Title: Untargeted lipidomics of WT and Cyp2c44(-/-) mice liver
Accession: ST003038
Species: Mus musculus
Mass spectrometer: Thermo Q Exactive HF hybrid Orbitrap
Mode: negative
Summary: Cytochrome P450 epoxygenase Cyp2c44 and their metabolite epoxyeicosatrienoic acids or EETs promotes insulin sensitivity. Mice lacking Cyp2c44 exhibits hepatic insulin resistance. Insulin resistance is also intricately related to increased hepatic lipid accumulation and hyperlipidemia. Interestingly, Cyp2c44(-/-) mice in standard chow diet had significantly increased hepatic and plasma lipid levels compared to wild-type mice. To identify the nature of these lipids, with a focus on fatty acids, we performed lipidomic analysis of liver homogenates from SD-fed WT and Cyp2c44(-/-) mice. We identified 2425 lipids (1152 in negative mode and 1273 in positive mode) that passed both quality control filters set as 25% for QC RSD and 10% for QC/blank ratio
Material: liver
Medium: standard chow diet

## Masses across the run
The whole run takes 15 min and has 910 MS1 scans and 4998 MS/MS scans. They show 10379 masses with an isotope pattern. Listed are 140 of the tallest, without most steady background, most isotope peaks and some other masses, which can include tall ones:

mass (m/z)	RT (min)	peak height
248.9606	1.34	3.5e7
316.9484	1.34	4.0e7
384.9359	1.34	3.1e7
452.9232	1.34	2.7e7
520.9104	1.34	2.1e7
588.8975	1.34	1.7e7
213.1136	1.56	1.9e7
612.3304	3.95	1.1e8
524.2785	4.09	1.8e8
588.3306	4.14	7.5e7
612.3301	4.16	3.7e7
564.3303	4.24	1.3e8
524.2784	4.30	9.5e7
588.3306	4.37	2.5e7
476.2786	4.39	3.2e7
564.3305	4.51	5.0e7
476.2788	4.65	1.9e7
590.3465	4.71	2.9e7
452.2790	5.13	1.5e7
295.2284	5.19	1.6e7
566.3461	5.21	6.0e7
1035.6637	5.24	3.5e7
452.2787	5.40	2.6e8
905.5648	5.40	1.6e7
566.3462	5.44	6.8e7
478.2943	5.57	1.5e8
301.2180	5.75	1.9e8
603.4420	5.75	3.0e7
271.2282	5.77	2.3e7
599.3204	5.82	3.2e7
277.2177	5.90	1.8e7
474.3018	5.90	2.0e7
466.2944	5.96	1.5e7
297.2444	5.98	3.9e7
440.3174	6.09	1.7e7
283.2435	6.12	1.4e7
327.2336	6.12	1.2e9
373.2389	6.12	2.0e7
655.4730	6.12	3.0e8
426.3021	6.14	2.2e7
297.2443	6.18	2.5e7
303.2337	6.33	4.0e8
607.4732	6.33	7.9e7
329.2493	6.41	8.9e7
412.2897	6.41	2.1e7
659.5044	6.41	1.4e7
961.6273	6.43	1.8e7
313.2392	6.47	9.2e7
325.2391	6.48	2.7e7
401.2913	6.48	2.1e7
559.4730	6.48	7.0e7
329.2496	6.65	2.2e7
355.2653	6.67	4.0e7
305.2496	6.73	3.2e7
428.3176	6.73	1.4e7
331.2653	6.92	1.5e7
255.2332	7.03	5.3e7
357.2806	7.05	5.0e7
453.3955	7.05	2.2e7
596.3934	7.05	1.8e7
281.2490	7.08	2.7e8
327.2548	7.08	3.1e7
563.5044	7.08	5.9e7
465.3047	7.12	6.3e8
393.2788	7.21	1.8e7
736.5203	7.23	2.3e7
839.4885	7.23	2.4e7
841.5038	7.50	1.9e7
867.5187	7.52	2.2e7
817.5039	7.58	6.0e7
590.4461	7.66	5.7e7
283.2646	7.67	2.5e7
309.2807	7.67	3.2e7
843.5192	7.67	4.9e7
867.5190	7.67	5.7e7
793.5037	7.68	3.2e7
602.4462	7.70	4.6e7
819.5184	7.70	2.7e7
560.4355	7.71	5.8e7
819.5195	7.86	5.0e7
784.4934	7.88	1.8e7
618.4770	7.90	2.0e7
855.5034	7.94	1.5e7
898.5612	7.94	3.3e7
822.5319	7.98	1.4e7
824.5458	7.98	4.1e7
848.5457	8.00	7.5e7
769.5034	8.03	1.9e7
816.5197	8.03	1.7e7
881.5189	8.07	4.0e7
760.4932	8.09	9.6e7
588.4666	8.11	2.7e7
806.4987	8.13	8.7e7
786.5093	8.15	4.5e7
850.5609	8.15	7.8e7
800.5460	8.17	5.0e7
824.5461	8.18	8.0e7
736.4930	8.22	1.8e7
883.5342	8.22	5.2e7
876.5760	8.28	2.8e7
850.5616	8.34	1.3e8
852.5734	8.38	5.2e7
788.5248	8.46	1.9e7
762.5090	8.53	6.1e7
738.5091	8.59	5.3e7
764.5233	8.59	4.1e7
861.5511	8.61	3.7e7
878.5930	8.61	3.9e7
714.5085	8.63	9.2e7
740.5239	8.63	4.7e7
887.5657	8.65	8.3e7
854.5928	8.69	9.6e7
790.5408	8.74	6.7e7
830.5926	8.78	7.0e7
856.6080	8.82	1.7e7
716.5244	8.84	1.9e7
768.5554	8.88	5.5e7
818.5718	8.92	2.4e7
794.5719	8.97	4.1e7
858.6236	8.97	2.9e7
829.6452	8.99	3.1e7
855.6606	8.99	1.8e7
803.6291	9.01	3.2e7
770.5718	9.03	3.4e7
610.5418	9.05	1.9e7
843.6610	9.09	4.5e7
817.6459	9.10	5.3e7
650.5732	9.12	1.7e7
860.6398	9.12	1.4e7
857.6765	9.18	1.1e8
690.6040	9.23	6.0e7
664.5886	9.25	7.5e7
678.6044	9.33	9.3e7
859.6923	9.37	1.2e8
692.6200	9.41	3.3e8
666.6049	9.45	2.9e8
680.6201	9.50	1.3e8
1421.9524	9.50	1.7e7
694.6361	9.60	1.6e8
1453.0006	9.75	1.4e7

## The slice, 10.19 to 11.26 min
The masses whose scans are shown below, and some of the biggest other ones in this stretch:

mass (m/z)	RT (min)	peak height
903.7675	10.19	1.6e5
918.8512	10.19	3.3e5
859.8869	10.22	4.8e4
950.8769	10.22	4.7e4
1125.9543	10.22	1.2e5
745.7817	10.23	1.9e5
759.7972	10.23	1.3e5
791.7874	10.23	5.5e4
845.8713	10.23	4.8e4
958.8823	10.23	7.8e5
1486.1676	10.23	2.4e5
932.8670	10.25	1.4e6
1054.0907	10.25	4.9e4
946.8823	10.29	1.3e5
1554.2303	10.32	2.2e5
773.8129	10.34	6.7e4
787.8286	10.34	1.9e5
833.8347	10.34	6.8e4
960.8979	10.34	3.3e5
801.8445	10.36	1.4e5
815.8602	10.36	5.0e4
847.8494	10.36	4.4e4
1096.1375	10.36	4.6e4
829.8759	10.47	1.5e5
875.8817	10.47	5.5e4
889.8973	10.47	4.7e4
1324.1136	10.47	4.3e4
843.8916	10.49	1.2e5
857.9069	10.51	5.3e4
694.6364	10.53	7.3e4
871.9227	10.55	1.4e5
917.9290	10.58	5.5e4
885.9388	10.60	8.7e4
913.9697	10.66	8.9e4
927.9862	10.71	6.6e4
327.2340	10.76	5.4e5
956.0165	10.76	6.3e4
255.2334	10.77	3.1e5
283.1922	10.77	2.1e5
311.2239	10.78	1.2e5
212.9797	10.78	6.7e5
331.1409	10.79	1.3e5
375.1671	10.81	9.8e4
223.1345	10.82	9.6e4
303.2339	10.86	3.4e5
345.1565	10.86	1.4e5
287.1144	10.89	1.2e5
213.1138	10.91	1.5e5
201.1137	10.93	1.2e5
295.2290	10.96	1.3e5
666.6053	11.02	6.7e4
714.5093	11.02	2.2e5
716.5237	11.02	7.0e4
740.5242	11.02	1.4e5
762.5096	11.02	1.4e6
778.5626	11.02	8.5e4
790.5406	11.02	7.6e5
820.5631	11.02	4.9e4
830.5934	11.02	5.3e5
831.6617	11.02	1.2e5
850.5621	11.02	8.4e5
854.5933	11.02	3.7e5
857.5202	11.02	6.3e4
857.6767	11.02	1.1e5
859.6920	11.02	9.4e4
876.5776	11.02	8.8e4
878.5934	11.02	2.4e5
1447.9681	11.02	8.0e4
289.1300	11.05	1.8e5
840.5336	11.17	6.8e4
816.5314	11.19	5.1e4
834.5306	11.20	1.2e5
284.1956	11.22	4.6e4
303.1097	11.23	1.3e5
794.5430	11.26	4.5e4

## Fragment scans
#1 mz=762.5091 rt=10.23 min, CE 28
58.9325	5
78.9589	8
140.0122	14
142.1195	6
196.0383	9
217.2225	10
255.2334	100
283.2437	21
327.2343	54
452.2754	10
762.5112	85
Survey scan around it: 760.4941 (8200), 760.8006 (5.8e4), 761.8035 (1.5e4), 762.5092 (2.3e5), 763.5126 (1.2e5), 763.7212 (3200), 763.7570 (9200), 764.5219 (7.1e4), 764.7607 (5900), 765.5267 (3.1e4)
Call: Level 3: PE 16:0_22:6 | C43H74NO8P | [M-H]-. Chain lengths come from the fragments; sn-positions and double-bond positions are open.
Assigned peaks:
78.9589 O3P-
140.0122 C2H7NO4P-
196.0383 C5H11NO5P-
255.2334 C16H31O2-
283.2437 C21H31-
327.2343 C22H31O2-
762.5112 C43H73NO8P- (precursor)

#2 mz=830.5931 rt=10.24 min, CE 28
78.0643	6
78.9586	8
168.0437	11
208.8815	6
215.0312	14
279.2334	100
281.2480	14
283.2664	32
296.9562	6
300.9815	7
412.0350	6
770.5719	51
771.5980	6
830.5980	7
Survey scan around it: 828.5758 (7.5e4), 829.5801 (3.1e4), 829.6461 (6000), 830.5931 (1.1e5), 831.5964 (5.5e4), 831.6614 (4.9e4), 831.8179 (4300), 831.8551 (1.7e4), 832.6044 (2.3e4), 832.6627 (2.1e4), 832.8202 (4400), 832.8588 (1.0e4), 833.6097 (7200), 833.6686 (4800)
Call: [M+HCOO]- of PC 36:2, C44H84NO8P (rule-based lipid annotation). Sum composition; the individual chains are not resolved.
Assigned peaks:
78.9586 O3P-
168.0437 C4H11NO4P-
279.2334 C18H31O2-
281.2480 C18H33O2-
770.5719 C43H81NO8P- (C2H4O2 lost)
830.5980 C45H85NO10P- (precursor)

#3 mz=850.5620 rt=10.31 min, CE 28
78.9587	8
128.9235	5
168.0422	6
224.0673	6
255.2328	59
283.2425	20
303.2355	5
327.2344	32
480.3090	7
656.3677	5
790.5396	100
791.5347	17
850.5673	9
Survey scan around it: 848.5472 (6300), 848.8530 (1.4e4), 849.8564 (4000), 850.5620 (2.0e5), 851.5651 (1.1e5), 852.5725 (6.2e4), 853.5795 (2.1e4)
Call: PC 16:0_22:6, C46H80NO8P, [M+HCOO]-; phosphatidylcholine by its class-specific fragments. Chain lengths come from the fragments; sn-positions and double-bond positions are open.
Assigned peaks:
78.9587 O3P-
255.2328 C16H31O2-
283.2425 C21H31-
327.2344 C22H31O2-
480.3090 C23H47NO7P-
790.5396 C45H77NO8P- (C2H4O2 lost)
850.5673 C47H81NO10P- (precursor)

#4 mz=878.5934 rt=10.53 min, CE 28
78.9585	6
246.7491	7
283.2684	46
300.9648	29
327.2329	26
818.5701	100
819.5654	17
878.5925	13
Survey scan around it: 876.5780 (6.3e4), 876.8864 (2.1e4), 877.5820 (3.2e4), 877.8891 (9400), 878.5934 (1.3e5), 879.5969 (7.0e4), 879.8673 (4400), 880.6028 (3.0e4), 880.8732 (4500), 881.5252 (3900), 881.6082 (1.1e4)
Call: Likely formula C48H84NO8P ([M+HCOO]-, ion C49H85NO10P-). Likely class: Glycerophospholipids.
Assigned peaks:
78.9585 O3P-
327.2329 C22H31O2-
818.5701 C47H81NO8P- (C2H4O2 lost)
878.5925 C49H85NO10P- (precursor)

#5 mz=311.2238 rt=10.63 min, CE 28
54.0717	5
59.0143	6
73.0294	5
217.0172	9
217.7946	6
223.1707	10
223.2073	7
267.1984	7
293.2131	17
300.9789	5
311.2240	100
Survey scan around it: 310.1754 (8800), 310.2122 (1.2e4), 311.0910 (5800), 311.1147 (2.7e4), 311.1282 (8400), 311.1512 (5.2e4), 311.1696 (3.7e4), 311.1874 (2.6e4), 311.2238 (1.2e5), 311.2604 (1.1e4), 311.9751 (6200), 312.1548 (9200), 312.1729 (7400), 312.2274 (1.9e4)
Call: Likely formula C18H32O4 ([M-H]-, ion C18H31O4-). The spectrum may be mixed.
Assigned peaks:
59.0143 C2H3O2-
73.0294 C3H5O2-
223.1707 C14H23O2- (C4H8O2 lost)
223.2073 C15H27O- (C3H4O3 lost)
293.2131 C18H29O3- (H2O lost)
311.2240 C18H31O4- (precursor)

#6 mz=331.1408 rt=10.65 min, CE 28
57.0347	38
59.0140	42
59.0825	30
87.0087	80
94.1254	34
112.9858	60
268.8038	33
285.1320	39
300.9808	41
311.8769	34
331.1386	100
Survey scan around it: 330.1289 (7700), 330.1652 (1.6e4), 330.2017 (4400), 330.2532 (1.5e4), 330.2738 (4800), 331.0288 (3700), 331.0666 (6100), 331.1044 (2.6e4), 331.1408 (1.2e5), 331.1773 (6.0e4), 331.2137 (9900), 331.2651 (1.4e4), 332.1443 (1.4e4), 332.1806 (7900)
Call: Tentative composition C15H23O8-. The spectrum may be mixed.

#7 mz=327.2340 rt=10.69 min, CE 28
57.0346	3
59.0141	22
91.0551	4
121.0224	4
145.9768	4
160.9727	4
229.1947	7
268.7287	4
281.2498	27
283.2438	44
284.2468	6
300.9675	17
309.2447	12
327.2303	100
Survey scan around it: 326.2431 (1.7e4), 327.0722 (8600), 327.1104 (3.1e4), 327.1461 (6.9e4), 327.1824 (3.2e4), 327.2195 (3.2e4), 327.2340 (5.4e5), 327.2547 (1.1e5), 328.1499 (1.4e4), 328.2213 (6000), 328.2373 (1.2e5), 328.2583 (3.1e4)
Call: Mass differences fit CO2 to 283.2438. By mass alone: 91.0551 C7H7-, 59.0141 C2H3O2-, 57.0346 C3H5O-.

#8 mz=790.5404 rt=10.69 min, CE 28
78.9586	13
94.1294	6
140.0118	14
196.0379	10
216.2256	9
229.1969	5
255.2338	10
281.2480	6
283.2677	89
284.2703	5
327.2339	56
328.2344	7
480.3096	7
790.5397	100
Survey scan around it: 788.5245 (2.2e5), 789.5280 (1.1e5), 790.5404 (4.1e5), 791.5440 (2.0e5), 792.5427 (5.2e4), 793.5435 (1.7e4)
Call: The ion is C45H77NO8P-.
Assigned peaks:
78.9586 O3P-
140.0118 C2H7NO4P-
196.0379 C5H11NO5P-
229.1969 C17H25-
255.2338 C16H31O2-
281.2480 C18H33O2-
327.2339 C22H31O2-
480.3096 C23H47NO7P-
790.5397 C45H77NO8P- (precursor)

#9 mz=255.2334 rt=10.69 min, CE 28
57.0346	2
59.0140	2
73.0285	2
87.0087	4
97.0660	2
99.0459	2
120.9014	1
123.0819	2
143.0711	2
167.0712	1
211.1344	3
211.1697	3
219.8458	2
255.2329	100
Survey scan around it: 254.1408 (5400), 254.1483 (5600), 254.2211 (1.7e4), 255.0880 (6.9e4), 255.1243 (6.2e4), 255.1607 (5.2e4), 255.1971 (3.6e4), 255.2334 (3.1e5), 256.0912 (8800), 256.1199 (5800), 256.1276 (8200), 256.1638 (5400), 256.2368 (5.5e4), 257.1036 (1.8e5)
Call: The ion is C16H31O2-. May be an in-source fragment.

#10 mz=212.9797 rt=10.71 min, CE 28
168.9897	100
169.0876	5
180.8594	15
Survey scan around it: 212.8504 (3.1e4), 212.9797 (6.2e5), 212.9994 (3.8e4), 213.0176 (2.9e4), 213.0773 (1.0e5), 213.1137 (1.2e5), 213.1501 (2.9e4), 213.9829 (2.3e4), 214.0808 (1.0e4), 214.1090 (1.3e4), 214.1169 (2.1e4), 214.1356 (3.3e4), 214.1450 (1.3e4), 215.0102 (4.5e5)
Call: [M-H]- of C4HF7O2; best candidate, uncertain: PFBA, O=C(O)C(F)(F)C(F)(F)C(F)(F)F. Likely class: Alkyl halides.
Assigned peaks:
168.9897 C3F7- (CO2 lost)
Candidates for C4HF7O2 [M-H]-, with the chance of each:
PFBA, O=C(O)C(F)(F)C(F)(F)C(F)(F)F: 58%
none of these: 42%

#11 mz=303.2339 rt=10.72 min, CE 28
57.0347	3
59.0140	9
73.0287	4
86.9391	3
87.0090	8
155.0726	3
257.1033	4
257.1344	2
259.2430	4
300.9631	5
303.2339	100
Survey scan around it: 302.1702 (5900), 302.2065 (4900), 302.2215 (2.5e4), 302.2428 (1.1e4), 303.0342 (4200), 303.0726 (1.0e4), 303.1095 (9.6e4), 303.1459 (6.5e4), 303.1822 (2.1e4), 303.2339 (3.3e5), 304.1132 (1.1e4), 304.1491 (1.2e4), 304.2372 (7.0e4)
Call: The ion is C20H31O2-. A better scan would help confirm this.

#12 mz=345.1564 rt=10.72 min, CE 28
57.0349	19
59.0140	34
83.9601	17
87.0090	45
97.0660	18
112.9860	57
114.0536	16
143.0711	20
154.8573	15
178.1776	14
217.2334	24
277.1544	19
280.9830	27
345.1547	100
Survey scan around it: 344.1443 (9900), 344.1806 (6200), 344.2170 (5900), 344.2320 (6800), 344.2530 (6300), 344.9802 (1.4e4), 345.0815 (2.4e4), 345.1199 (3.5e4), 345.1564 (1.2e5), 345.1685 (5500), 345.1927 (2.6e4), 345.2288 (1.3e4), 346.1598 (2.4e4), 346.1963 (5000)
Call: Tentative composition C16H25O8-. A better scan would help confirm this.

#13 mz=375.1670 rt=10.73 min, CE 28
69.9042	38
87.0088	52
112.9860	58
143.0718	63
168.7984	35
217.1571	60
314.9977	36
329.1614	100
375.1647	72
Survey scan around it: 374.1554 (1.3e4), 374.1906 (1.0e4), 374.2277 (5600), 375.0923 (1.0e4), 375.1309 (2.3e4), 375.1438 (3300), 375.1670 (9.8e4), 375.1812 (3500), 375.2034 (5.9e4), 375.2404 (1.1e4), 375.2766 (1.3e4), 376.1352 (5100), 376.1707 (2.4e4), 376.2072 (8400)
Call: Tentative composition C17H27O9-. A better scan would help confirm this. The spectrum may be mixed.

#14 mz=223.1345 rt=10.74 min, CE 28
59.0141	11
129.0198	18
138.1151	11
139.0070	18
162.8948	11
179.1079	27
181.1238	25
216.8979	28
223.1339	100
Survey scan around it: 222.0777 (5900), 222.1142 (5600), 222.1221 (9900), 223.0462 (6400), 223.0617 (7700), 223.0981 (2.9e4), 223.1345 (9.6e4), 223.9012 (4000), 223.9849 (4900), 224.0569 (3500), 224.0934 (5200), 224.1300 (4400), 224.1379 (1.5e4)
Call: The ion is C13H19O3-.

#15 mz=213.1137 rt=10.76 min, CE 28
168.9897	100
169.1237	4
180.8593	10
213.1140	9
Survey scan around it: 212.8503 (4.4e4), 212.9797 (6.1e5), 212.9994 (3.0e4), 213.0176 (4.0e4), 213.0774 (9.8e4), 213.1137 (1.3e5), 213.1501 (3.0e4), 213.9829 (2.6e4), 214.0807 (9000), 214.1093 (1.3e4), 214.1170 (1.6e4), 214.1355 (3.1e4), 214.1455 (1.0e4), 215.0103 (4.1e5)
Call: The ion is C11H17O4-. Another ion of the same compound would help confirm this. Some main peaks are unassigned, so the spectrum may be mixed. The spectrum may be mixed.

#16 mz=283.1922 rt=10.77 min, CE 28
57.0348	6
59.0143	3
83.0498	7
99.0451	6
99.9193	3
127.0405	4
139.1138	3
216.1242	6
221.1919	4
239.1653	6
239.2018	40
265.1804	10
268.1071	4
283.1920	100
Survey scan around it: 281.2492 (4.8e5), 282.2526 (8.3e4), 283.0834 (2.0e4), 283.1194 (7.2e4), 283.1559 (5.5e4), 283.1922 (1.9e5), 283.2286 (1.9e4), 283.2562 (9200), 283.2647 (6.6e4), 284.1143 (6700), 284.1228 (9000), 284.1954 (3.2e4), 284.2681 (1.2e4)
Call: Likely formula C16H28O4 ([M-H]-, ion C16H27O4-). The spectrum may be mixed.
Assigned peaks:
57.0348 C3H5O-
59.0143 C2H3O2-
83.0498 C5H7O-
99.0451 C5H7O2-
127.0405 C6H7O3-
139.1138 C9H15O-
221.1919 C15H25O- (CH2O3 lost)
239.1653 C14H23O3- (C2H4O lost)
239.2018 C15H27O2- (CO2 lost)
265.1804 C16H25O3- (H2O lost)
283.1920 C16H27O4- (precursor)

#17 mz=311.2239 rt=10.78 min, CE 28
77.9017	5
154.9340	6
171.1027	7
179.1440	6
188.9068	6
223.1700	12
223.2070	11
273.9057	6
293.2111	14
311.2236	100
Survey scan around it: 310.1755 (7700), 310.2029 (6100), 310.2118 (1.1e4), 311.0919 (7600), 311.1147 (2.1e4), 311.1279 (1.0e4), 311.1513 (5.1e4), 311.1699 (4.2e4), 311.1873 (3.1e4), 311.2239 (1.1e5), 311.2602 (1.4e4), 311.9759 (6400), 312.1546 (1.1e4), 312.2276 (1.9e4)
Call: The ion is C18H31O4-. The spectrum may be mixed.

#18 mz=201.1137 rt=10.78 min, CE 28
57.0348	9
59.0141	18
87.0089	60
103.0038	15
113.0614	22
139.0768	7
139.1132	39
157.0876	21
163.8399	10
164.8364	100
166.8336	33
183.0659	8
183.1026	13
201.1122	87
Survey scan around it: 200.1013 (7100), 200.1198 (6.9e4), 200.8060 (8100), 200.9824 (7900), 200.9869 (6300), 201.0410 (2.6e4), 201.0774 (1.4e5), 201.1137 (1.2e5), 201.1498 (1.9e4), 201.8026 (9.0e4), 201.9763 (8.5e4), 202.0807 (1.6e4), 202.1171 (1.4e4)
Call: The ion is C10H17O4-. The spectrum may be mixed.
Assigned peaks:
57.0348 C3H5O-
59.0141 C2H3O2-
87.0089 C3H3O3-
103.0038 C3H3O4- (C7H14 lost)
113.0614 C6H9O2- (C4H8O2 lost)
139.0768 C8H11O2- (C2H6O2 lost)
139.1132 C9H15O- (CH2O3 lost)
157.0876 C8H13O3- (C2H4O lost)
183.1026 C10H15O3- (H2O lost)
201.1122 C10H17O4- (precursor)

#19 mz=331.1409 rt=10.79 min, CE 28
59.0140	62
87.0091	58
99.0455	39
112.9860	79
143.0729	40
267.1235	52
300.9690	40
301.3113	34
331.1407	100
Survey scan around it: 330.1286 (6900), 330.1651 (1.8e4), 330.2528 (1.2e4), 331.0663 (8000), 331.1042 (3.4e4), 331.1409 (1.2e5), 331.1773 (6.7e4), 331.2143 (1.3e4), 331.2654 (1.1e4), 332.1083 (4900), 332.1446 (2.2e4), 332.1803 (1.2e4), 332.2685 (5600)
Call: Tentative composition C15H23O8-. Another ion of the same compound would help confirm this. The spectrum may be mixed.
Assigned peaks:
59.0140 C2H3O2-
87.0091 C3H3O3-
99.0455 C5H7O2-
267.1235 C14H19O5- (CH2O2 + H2O lost)
331.1407 C15H23O8- (precursor)

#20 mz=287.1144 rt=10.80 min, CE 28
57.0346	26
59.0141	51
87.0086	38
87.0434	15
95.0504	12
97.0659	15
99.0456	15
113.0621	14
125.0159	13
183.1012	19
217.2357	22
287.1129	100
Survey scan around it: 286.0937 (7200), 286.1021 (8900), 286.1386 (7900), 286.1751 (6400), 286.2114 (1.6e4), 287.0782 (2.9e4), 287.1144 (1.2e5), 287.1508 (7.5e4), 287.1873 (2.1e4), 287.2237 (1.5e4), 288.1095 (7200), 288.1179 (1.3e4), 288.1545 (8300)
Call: Tentative composition C13H19O7-. The spectrum may be mixed.
Assigned peaks:
57.0346 C3H5O-
59.0141 C2H3O2-
87.0086 C3H3O3-
95.0504 C6H7O-
97.0659 C6H9O-
99.0456 C5H7O2-
287.1129 C13H19O7- (precursor)

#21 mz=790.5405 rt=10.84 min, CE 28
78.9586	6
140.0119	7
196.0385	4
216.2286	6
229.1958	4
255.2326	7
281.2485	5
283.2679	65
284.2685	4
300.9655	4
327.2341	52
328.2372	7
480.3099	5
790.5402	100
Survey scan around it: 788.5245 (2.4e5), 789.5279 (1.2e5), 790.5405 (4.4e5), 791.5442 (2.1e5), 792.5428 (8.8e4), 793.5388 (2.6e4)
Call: The ion is C45H77NO8P-.

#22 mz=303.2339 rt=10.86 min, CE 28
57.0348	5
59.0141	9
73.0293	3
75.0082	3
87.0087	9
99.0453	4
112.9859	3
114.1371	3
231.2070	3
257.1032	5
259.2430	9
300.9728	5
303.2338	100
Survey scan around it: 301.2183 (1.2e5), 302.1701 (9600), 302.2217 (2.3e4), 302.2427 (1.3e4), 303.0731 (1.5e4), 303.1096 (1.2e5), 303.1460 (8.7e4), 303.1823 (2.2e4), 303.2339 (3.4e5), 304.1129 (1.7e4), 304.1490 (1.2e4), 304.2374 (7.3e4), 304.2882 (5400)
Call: The ion is C20H31O2-. A better scan would help confirm this.

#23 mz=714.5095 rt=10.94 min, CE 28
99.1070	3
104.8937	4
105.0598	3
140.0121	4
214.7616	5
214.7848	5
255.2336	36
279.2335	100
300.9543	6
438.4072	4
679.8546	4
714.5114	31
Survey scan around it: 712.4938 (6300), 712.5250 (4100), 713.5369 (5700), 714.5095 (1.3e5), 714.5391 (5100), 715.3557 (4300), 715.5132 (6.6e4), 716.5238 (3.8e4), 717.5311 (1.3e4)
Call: PE 16:0_18:2, C39H74NO8P, [M-H]-; phosphatidylethanolamine by its class-specific fragments. Double-bond positions are not determined.
Assigned peaks:
255.2336 C16H31O2-
279.2335 C18H31O2-
714.5114 C39H73NO8P- (precursor)

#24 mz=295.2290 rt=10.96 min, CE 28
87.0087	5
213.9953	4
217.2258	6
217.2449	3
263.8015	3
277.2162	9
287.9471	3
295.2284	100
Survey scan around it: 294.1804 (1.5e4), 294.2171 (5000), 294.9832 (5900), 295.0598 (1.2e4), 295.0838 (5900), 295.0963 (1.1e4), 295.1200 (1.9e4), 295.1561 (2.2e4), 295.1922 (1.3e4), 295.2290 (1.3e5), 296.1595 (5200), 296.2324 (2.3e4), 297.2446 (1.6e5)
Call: The ion is C18H31O3-. A better scan would help confirm this.

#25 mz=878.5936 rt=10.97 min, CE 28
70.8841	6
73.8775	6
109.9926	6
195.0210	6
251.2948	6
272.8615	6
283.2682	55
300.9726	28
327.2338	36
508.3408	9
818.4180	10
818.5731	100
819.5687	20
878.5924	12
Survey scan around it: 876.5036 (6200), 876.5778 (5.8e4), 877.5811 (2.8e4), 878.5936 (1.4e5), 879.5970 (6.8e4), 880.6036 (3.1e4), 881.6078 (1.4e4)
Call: Likely formula C48H84NO8P ([M+HCOO]-, ion C49H85NO10P-). Likely class: Glycerophospholipids.
Assigned peaks:
195.0210 C9H8O3P-
327.2338 C22H31O2-
508.3408 C25H51NO7P-
818.5731 C47H81NO8P- (C2H4O2 lost)
878.5924 C49H85NO10P- (precursor)

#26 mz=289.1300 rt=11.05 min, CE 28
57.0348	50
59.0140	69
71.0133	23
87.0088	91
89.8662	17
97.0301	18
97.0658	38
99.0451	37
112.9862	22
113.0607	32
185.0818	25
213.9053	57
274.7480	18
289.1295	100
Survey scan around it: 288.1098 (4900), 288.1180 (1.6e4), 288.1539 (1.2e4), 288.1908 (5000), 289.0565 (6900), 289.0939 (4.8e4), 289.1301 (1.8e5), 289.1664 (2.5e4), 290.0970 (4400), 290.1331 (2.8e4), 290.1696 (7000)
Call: Tentative composition C13H21O7-.
Assigned peaks:
57.0348 C3H5O-
59.0140 C2H3O2-
71.0133 C3H3O2-
87.0088 C3H3O3-
97.0301 C5H5O2-
97.0658 C6H9O-
99.0451 C5H7O2-
113.0607 C6H9O2-
185.0818 C9H13O4-
289.1295 C13H21O7- (precursor)

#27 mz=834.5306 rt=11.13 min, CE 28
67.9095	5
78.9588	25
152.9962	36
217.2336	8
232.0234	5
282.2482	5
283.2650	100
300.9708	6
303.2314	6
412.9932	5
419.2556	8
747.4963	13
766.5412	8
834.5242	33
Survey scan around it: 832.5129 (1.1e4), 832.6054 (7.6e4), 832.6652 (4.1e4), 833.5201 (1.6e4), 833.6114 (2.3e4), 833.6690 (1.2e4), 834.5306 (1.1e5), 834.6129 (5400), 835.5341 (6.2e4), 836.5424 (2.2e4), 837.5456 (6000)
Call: The ion is C46H77NO10P-. Likely class: Glycerophospholipids.
Assigned peaks:
78.9588 O3P-
152.9962 C3H6O5P-
232.0234 C4H11NO8P-
283.2650 C18H35O2-
747.4963 C43H72O8P- (C3H5NO2 lost)
834.5242 C46H77NO10P- (precursor)

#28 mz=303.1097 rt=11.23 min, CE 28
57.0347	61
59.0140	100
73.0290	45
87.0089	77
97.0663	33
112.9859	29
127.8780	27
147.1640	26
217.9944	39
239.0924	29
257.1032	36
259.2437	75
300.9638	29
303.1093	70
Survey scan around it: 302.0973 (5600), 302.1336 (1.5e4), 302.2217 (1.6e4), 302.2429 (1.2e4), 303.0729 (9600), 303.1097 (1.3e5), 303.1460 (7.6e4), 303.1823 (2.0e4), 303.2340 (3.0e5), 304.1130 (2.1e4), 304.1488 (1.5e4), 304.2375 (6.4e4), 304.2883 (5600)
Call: The ion is C13H19O8-. Another ion of the same compound would help confirm this.
Assigned peaks:
57.0347 C3H5O-
59.0140 C2H3O2-
73.0290 C3H5O2-
87.0089 C3H3O3-
97.0663 C6H9O-
239.0924 C12H15O5- (CH2O2 + H2O lost)
257.1032 C12H17O6- (CH2O2 lost)
303.1093 C13H19O8- (precursor)

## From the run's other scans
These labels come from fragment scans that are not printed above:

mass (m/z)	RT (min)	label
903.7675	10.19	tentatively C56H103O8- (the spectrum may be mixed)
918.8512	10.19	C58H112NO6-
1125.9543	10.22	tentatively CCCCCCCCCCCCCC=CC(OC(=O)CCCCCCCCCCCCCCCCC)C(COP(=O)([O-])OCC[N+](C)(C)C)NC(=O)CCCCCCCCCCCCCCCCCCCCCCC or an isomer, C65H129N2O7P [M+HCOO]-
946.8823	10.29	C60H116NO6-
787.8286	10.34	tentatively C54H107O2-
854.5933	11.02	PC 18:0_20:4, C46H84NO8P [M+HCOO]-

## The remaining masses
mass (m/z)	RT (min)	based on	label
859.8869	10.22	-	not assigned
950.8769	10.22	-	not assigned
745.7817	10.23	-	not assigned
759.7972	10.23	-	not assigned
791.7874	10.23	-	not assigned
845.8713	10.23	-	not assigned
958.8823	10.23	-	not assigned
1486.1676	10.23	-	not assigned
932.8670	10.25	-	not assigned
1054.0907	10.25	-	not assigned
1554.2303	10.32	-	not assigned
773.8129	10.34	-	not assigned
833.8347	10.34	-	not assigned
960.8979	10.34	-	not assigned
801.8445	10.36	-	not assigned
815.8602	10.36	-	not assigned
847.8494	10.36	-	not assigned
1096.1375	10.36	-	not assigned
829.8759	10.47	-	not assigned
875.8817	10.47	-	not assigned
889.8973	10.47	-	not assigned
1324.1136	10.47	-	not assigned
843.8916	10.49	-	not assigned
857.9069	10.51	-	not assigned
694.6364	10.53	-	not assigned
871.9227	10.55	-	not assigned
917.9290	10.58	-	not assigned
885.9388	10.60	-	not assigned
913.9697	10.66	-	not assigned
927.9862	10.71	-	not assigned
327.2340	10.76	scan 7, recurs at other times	not assigned (perhaps background, or a peak's tail)
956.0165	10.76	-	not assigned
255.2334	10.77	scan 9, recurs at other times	probably C16H31O2- (perhaps background, or a peak's tail)
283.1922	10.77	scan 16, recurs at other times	probably C16H28O4 [M-H]- (the spectrum may be mixed) (perhaps background, or a peak's tail)
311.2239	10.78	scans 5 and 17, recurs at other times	probably C18H32O4 [M-H]- (the spectrum may be mixed) (perhaps background, or a peak's tail)
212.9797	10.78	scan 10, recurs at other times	tentatively PFBA, C4HF7O2 [M-H]-, usually a lab contaminant (perhaps background, or a peak's tail)
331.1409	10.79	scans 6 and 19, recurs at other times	tentatively C15H23O8- (the spectrum may be mixed) (perhaps background, or a peak's tail)
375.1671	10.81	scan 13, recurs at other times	tentatively C17H27O9- (the spectrum may be mixed) (perhaps background, or a peak's tail)
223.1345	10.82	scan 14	probably C13H19O3-
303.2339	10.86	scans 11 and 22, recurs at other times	probably C20H31O2- (perhaps background, or a peak's tail)
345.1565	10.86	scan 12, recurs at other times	tentatively C16H25O8- (perhaps background, or a peak's tail)
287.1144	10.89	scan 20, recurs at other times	tentatively C13H19O7- (the spectrum may be mixed) (perhaps background, or a peak's tail)
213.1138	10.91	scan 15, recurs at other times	probably C11H17O4- (the spectrum may be mixed) (perhaps background, or a peak's tail)
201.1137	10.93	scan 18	C10H17O4- (the spectrum may be mixed)
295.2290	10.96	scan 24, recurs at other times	probably C18H31O3- (perhaps background, or a peak's tail)
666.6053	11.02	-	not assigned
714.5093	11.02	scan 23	PE 16:0_18:2, C39H74NO8P [M-H]-
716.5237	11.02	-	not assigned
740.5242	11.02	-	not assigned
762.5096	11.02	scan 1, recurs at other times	PE 16:0_22:6, C43H74NO8P [M-H]- (perhaps background, or a peak's tail)
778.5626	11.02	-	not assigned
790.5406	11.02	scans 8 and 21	C45H77NO8P-
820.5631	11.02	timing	probably [M+Cl]- of the molecule that gives 830.5934 (PC 36:2)
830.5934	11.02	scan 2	PC 36:2, C44H84NO8P [M+HCOO]-
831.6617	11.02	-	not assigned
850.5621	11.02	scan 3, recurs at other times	PC 16:0_22:6, C46H80NO8P [M+HCOO]- (perhaps background, or a peak's tail)
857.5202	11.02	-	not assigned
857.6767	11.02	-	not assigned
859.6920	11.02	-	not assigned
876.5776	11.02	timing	probably [M-H+HCOONa]- of the molecule that gives 854.5933 (PC 18:0_20:4)
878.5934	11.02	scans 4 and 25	probably C48H84NO8P [M+HCOO]-
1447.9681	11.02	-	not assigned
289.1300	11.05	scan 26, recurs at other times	tentatively C13H21O7- (perhaps background, or a peak's tail)
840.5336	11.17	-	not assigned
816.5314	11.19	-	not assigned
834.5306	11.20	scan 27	C46H77NO10P-
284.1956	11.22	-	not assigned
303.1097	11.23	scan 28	probably C13H19O8-
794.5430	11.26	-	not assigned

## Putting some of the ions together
- At 11.02 min, 2 masses probably come from one molecule, PC 36:2 (C44H84NO8P): 830.5934 [M+HCOO]- and 820.5631 [M+Cl]-.
- At 11.02 min, 2 masses probably come from one molecule, PC 18:0_20:4 (C46H84NO8P): 854.5933 [M+HCOO]- and 876.5776 [M-H+HCOONa]-.